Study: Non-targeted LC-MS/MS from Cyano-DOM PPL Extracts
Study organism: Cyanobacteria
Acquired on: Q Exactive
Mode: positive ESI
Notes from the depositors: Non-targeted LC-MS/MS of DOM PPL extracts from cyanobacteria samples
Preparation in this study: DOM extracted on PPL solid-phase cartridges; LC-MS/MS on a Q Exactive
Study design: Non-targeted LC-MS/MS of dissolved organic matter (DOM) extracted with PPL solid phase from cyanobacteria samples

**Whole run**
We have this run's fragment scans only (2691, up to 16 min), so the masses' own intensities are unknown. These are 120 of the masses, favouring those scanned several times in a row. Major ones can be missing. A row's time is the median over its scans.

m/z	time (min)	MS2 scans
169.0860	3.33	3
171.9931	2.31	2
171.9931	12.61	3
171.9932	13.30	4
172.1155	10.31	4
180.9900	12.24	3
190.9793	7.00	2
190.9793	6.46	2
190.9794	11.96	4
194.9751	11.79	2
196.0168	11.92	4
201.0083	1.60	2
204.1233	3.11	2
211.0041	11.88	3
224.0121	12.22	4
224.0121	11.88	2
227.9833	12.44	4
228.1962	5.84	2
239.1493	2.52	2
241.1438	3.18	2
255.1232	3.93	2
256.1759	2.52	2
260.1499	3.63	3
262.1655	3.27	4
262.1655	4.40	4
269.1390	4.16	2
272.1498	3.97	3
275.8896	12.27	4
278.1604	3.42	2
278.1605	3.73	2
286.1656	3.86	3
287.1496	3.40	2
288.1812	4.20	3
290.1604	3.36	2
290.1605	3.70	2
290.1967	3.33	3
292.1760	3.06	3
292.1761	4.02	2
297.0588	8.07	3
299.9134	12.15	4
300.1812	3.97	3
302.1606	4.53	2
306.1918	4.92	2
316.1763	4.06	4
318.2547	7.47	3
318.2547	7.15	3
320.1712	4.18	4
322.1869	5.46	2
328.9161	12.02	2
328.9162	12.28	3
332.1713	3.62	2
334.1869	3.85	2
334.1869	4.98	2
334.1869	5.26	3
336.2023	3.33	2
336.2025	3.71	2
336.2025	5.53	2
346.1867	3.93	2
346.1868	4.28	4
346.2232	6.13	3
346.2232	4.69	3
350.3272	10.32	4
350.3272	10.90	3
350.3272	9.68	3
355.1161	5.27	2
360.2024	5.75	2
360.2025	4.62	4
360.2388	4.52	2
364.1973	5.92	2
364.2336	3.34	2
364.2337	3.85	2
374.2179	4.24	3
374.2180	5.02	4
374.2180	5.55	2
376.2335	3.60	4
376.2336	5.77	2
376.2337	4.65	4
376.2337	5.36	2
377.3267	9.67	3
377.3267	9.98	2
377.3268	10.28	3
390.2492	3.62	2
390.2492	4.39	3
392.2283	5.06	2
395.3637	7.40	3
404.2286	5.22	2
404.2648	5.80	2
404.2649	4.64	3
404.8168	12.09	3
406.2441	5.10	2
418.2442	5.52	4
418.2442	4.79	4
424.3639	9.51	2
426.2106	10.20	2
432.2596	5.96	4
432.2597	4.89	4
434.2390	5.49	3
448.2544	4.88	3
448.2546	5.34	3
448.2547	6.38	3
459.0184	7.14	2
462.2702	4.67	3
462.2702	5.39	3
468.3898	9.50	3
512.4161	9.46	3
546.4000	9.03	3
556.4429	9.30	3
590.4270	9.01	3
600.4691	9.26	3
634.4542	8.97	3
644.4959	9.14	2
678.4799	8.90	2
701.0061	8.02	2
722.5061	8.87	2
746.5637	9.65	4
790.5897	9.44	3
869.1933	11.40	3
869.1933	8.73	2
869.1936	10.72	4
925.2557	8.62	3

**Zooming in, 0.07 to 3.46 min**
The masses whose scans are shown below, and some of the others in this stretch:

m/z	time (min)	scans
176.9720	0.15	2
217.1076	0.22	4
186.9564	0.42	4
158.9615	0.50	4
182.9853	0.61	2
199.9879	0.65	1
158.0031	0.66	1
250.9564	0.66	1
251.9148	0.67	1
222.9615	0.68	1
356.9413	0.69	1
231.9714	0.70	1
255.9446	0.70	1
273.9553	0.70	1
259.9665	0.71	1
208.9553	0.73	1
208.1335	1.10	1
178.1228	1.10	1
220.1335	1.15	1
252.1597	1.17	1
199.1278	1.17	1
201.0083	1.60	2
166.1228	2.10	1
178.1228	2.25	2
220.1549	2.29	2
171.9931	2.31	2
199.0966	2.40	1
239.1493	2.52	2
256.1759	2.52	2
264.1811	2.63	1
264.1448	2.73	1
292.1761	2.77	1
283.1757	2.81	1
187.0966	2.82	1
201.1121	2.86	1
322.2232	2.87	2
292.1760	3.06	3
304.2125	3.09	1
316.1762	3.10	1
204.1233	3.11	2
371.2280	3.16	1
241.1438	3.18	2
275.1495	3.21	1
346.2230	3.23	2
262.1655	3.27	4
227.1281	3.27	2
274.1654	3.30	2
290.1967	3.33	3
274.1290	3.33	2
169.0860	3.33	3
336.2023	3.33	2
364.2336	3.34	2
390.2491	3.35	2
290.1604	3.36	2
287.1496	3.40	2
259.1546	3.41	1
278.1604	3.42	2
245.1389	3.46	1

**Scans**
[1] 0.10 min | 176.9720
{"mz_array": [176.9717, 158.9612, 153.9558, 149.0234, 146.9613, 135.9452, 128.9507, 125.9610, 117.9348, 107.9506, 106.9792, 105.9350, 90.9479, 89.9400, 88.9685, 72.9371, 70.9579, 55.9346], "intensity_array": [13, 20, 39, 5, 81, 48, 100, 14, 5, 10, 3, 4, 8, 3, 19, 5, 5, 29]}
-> Likely inorganic or metal-containing ion. (p = 0.80)

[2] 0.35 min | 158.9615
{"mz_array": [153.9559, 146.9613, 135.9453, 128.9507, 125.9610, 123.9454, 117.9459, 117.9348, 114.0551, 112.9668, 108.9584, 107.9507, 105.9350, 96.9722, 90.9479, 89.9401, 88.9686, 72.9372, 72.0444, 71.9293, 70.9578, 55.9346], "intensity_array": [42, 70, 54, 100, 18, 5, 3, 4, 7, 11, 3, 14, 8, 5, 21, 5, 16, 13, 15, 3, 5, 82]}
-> Likely salt cluster ion. (p = 0.80)

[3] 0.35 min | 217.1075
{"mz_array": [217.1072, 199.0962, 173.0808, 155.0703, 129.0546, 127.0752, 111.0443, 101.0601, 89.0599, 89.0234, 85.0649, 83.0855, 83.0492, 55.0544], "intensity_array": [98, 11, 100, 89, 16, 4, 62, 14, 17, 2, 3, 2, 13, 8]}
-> [M+H]+ of C10H16O5; a weak lead is Lactone G (AA-DEG), O=C1CCCCC(=O)OCCOCCO1 or something close to it. (p = 0.62).
Candidates for C10H16O5 [M+H]+, with the chance of each:
  Lactone G (AA-DEG), O=C1CCCCC(=O)OCCOCCO1 (0.31)
  other (0.69)
Peak formulas, by exact mass:
  m/z 55.0544 C4H7+
  m/z 83.0492 C5H7O+
  m/z 89.0599 C4H9O2+
  m/z 101.0601 C5H9O2+
  m/z 111.0443 C6H7O2+
  m/z 129.0546 C6H9O3+ (loss of C4H8O2)
  m/z 155.0703 C8H11O3+ (loss of C2H6O2)
  m/z 173.0808 C8H13O4+ (loss of C2H4O)
  m/z 199.0962 C10H15O4+ (loss of H2O)
  m/z 217.1072 C10H17O5+ precursor

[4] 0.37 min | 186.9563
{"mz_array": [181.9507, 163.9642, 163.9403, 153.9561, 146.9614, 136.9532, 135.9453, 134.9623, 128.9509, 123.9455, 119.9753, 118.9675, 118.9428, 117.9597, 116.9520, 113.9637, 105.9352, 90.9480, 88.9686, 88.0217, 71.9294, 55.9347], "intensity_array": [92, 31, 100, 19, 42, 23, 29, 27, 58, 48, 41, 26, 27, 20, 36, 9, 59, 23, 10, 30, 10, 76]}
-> Likely inorganic or metal-containing ion. (p = 0.80)

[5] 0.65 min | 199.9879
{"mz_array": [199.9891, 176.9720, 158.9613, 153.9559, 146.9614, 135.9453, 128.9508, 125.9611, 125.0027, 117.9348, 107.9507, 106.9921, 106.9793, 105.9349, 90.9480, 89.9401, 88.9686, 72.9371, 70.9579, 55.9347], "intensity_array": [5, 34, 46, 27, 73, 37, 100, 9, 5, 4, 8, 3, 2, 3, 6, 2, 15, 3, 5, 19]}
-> Likely inorganic or metal-containing ion. (p = 0.80)

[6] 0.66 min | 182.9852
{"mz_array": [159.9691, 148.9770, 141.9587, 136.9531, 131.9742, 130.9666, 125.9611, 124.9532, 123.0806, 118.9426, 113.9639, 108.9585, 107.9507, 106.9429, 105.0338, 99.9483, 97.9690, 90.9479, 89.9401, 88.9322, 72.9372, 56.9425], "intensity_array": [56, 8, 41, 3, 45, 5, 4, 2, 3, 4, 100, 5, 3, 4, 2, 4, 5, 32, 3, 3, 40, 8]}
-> Likely inorganic or metal-containing ion. (p = 0.80)

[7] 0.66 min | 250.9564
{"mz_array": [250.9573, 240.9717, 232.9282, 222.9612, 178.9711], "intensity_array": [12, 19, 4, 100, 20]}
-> Likely inorganic or metal-containing ion. (p = 0.80)

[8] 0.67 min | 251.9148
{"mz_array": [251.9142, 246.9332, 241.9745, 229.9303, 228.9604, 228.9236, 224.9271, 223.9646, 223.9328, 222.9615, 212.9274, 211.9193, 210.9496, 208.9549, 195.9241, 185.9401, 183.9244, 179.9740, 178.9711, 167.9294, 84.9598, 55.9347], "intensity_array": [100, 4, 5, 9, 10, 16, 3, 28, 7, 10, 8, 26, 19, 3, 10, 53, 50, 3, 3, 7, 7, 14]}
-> Likely inorganic or metal-containing ion. (p = 0.80)

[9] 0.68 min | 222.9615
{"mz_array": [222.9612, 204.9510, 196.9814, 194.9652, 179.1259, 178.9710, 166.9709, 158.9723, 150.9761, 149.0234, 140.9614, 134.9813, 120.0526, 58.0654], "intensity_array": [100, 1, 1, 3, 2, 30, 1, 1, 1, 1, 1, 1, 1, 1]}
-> Likely inorganic or metal-containing ion. (p = 0.80)

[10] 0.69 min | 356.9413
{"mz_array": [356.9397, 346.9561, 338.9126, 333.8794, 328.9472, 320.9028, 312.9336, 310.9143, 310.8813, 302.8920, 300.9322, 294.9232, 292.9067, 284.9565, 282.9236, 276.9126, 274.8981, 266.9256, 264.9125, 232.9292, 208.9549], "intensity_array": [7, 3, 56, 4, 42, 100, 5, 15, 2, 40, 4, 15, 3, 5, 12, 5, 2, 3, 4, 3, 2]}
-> Likely inorganic or metal-containing ion. (p = 0.80)

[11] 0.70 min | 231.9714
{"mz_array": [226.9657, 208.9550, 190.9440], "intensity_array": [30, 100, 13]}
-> Likely inorganic or metal-containing ion. (p = 0.80)

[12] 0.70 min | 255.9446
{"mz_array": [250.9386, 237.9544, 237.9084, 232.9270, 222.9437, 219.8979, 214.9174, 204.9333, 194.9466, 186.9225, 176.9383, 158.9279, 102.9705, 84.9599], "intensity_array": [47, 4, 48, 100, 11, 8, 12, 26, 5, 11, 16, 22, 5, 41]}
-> Likely inorganic or metal-containing ion. (p = 0.80)

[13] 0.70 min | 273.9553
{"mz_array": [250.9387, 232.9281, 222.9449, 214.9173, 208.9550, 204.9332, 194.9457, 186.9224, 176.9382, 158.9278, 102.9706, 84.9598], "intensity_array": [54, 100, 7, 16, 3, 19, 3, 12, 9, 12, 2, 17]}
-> Likely inorganic or metal-containing ion. (p = 0.80)

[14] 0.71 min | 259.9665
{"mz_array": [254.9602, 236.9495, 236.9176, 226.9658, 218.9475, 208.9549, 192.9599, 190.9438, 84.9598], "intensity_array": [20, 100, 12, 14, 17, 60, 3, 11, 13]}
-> Likely inorganic or metal-containing ion. (p = 0.80)

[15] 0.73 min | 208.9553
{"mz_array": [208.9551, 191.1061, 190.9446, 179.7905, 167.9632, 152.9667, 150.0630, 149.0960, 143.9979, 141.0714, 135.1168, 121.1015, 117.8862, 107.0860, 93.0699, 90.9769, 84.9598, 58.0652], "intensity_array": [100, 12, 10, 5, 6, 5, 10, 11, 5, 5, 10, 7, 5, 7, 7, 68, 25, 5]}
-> Likely inorganic or metal-containing ion. This scan alone may not settle the call. (p = 0.78)

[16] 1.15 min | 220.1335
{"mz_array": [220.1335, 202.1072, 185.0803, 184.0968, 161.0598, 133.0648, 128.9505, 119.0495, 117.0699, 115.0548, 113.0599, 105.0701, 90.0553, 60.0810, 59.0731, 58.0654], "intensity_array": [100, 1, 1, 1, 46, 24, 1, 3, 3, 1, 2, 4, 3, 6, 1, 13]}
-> Ion formula C13H18NO2+; adduct and structure open. (p = 1.00).
Peak formulas, by exact mass:
  m/z 58.0654 C3H8N+
  m/z 60.0810 C3H10N+
  m/z 90.0553 C3H8NO2+
  m/z 105.0701 C8H9+
  m/z 117.0699 C9H9+
  m/z 119.0495 C8H7O+
  m/z 133.0648 C9H9O+ (loss of C4H9NO)
  m/z 161.0598 C10H9O2+ (loss of C3H9N)
  m/z 220.1335 C13H18NO2+ precursor

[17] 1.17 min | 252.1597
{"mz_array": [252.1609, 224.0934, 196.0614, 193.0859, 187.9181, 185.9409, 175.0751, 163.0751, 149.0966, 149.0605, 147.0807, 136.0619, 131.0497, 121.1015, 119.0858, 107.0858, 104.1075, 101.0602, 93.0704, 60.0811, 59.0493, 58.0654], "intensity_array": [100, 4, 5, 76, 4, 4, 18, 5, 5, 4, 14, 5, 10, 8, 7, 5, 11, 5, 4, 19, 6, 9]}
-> Ion C14H22NO3+, likely [M]+ of C14H22NO3; structure open. (p = 0.81).
Peak formulas, by exact mass:
  m/z 58.0654 C3H8N+
  m/z 59.0493 C3H7O+
  m/z 60.0811 C3H10N+
  m/z 93.0704 C7H9+
  m/z 101.0602 C5H9O2+
  m/z 104.1075 C5H14NO+
  m/z 107.0858 C8H11+
  m/z 119.0858 C9H11+
  m/z 121.1015 C9H13+
  m/z 131.0497 C9H7O+
  m/z 147.0807 C10H11O+
  m/z 149.0605 C9H9O2+
  m/z 149.0966 C10H13O+
  m/z 163.0751 C10H11O2+ (loss of C4H11NO)
  m/z 175.0751 C11H11O2+
  m/z 193.0859 C11H13O3+ (loss of C3H9N)
  m/z 252.1609 C14H22NO3+ precursor

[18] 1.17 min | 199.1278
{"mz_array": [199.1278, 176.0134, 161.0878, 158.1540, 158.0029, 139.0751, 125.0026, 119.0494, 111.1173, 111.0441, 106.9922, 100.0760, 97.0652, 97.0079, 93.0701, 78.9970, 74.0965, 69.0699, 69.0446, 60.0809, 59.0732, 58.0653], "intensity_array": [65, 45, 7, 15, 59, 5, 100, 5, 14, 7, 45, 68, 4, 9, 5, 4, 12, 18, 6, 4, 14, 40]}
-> Fragments with one fitting formula: 111.1173 C8H15+, 74.0965 C4H12N+, 69.0699 C5H9+, 69.0446 C3H5N2+, 58.0653 C3H8N+.

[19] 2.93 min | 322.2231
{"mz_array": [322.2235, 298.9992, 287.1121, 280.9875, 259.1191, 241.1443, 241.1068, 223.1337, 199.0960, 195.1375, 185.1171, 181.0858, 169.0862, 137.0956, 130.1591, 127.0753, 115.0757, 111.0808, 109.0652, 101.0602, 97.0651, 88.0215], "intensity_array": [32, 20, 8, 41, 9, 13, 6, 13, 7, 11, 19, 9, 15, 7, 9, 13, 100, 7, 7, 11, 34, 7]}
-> Ion C15H32NO6+, likely [M+NH4]+ of C15H28O6; structure open. (p = 0.94).
Peak formulas, by exact mass:
  m/z 97.0651 C6H9O+
  m/z 101.0602 C5H9O2+
  m/z 109.0652 C7H9O+
  m/z 111.0808 C7H11O+
  m/z 115.0757 C6H11O2+
  m/z 127.0753 C7H11O2+
  m/z 137.0956 C9H13O+
  m/z 169.0862 C9H13O3+
  m/z 195.1375 C12H19O2+
  m/z 223.1337 C13H19O3+
  m/z 241.1443 C13H21O4+
  m/z 322.2235 C15H32NO6+ precursor

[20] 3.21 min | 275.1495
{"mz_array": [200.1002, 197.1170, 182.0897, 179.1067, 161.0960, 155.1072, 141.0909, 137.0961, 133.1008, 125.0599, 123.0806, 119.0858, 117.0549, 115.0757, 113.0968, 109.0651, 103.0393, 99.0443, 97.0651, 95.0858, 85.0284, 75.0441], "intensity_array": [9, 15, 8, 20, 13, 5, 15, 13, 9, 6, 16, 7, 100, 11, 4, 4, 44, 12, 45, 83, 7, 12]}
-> Ion C13H23O6+, likely [M+H]+ of C13H22O6; structure open. (p = 0.94).
Peak formulas, by exact mass:
  m/z 75.0441 C3H7O2+
  m/z 85.0284 C4H5O2+
  m/z 95.0858 C7H11+
  m/z 97.0651 C6H9O+
  m/z 99.0443 C5H7O2+
  m/z 103.0393 C4H7O3+
  m/z 109.0651 C7H9O+
  m/z 113.0968 C7H13O+
  m/z 115.0757 C6H11O2+
  m/z 117.0549 C5H9O3+
  m/z 119.0858 C9H11+
  m/z 123.0806 C8H11O+
  m/z 125.0599 C7H9O2+
  m/z 137.0961 C9H13O+
  m/z 141.0909 C8H13O2+
  m/z 155.1072 C9H15O2+
  m/z 161.0960 C11H13O+
  m/z 179.1067 C11H15O2+
  m/z 197.1170 C11H17O3+ (loss of C2H6O3)

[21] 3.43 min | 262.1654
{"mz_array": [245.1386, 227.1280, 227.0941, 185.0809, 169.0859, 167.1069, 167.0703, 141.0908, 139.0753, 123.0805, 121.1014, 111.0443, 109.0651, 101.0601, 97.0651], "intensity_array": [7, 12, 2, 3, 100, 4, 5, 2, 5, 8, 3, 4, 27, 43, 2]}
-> Ion C12H24NO5+, likely [M+NH4]+ of C12H20O5; structure open. (p = 0.97).
Peak formulas, by exact mass:
  m/z 101.0601 C5H9O2+
  m/z 109.0651 C7H9O+
  m/z 111.0443 C6H7O2+
  m/z 123.0805 C8H11O+
  m/z 139.0753 C8H11O2+
  m/z 167.0703 C9H11O3+
  m/z 169.0859 C9H13O3+
  m/z 227.1280 C12H19O4+ (loss of H2O + NH3)
  m/z 245.1386 C12H21O5+ (loss of NH3)

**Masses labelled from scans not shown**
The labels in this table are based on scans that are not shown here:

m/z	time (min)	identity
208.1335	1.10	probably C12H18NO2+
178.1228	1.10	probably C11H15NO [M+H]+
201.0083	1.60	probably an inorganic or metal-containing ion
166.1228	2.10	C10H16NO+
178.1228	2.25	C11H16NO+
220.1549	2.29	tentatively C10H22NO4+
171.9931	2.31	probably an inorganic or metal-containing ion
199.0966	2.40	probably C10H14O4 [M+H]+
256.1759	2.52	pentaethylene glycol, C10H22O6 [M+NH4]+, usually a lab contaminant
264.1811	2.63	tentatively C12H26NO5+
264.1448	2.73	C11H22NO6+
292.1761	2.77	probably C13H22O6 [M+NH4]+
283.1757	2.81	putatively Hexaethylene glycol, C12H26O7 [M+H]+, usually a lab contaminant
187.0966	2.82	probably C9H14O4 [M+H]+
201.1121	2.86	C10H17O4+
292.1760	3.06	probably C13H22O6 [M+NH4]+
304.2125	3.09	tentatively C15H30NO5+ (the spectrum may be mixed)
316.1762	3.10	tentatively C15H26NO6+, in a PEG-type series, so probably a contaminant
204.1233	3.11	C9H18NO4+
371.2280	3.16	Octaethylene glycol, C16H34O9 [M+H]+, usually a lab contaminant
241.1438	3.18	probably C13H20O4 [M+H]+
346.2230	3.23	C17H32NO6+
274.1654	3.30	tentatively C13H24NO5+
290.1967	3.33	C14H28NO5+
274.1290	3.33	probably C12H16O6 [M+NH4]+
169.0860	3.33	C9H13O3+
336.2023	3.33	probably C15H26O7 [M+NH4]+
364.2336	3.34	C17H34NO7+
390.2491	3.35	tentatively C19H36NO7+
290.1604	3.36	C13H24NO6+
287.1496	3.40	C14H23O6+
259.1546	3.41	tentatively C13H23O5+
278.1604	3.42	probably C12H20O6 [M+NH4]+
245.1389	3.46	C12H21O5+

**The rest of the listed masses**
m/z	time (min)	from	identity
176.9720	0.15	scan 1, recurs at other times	probably an inorganic or metal-containing ion (perhaps background, or a peak's tail)
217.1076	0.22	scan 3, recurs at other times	tentatively Lactone G (AA-DEG) or an isomer, C10H16O5 [M+H]+, usually a lab contaminant (perhaps background, or a peak's tail)
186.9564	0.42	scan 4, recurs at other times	probably an inorganic or metal-containing ion (perhaps background, or a peak's tail)
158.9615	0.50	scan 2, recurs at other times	probably a salt cluster ion (perhaps background, or a peak's tail)
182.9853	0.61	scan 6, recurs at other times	probably an inorganic or metal-containing ion (perhaps background, or a peak's tail)
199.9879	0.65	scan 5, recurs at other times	probably an inorganic or metal-containing ion (perhaps background, or a peak's tail)
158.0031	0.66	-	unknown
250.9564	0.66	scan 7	probably an inorganic or metal-containing ion
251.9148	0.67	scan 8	probably an inorganic or metal-containing ion
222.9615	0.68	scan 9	probably an inorganic or metal-containing ion
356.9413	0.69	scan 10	probably an inorganic or metal-containing ion
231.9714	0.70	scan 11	probably an inorganic or metal-containing ion
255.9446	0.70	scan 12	probably an inorganic or metal-containing ion
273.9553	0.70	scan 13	probably an inorganic or metal-containing ion
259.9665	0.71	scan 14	probably an inorganic or metal-containing ion
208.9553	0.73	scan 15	probably an inorganic or metal-containing ion
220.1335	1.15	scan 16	C13H18NO2+
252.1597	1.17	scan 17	probably C14H22NO3 [M]+
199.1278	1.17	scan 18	unknown
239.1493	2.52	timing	probably [M+H]+ of the molecule that gives 256.1759 (pentaethylene glycol), usually a lab contaminant
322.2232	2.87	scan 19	probably C15H28O6 [M+NH4]+
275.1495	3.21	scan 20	probably C13H22O6 [M+H]+
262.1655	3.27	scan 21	probably C12H20O5 [M+NH4]+
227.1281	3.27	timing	probably [M+H-H2O]+ of the molecule that gives 262.1655 (C12H20O5)

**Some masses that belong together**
- At 2.52 min, 2 masses probably come from one molecule, pentaethylene glycol (C10H22O6), usually a lab contaminant: 256.1759 [M+NH4]+ and 239.1493 [M+H]+.
- At 3.27 min, 2 masses probably come from one molecule, C12H20O5: 262.1655 [M+NH4]+ and 227.1281 [M+H-H2O]+.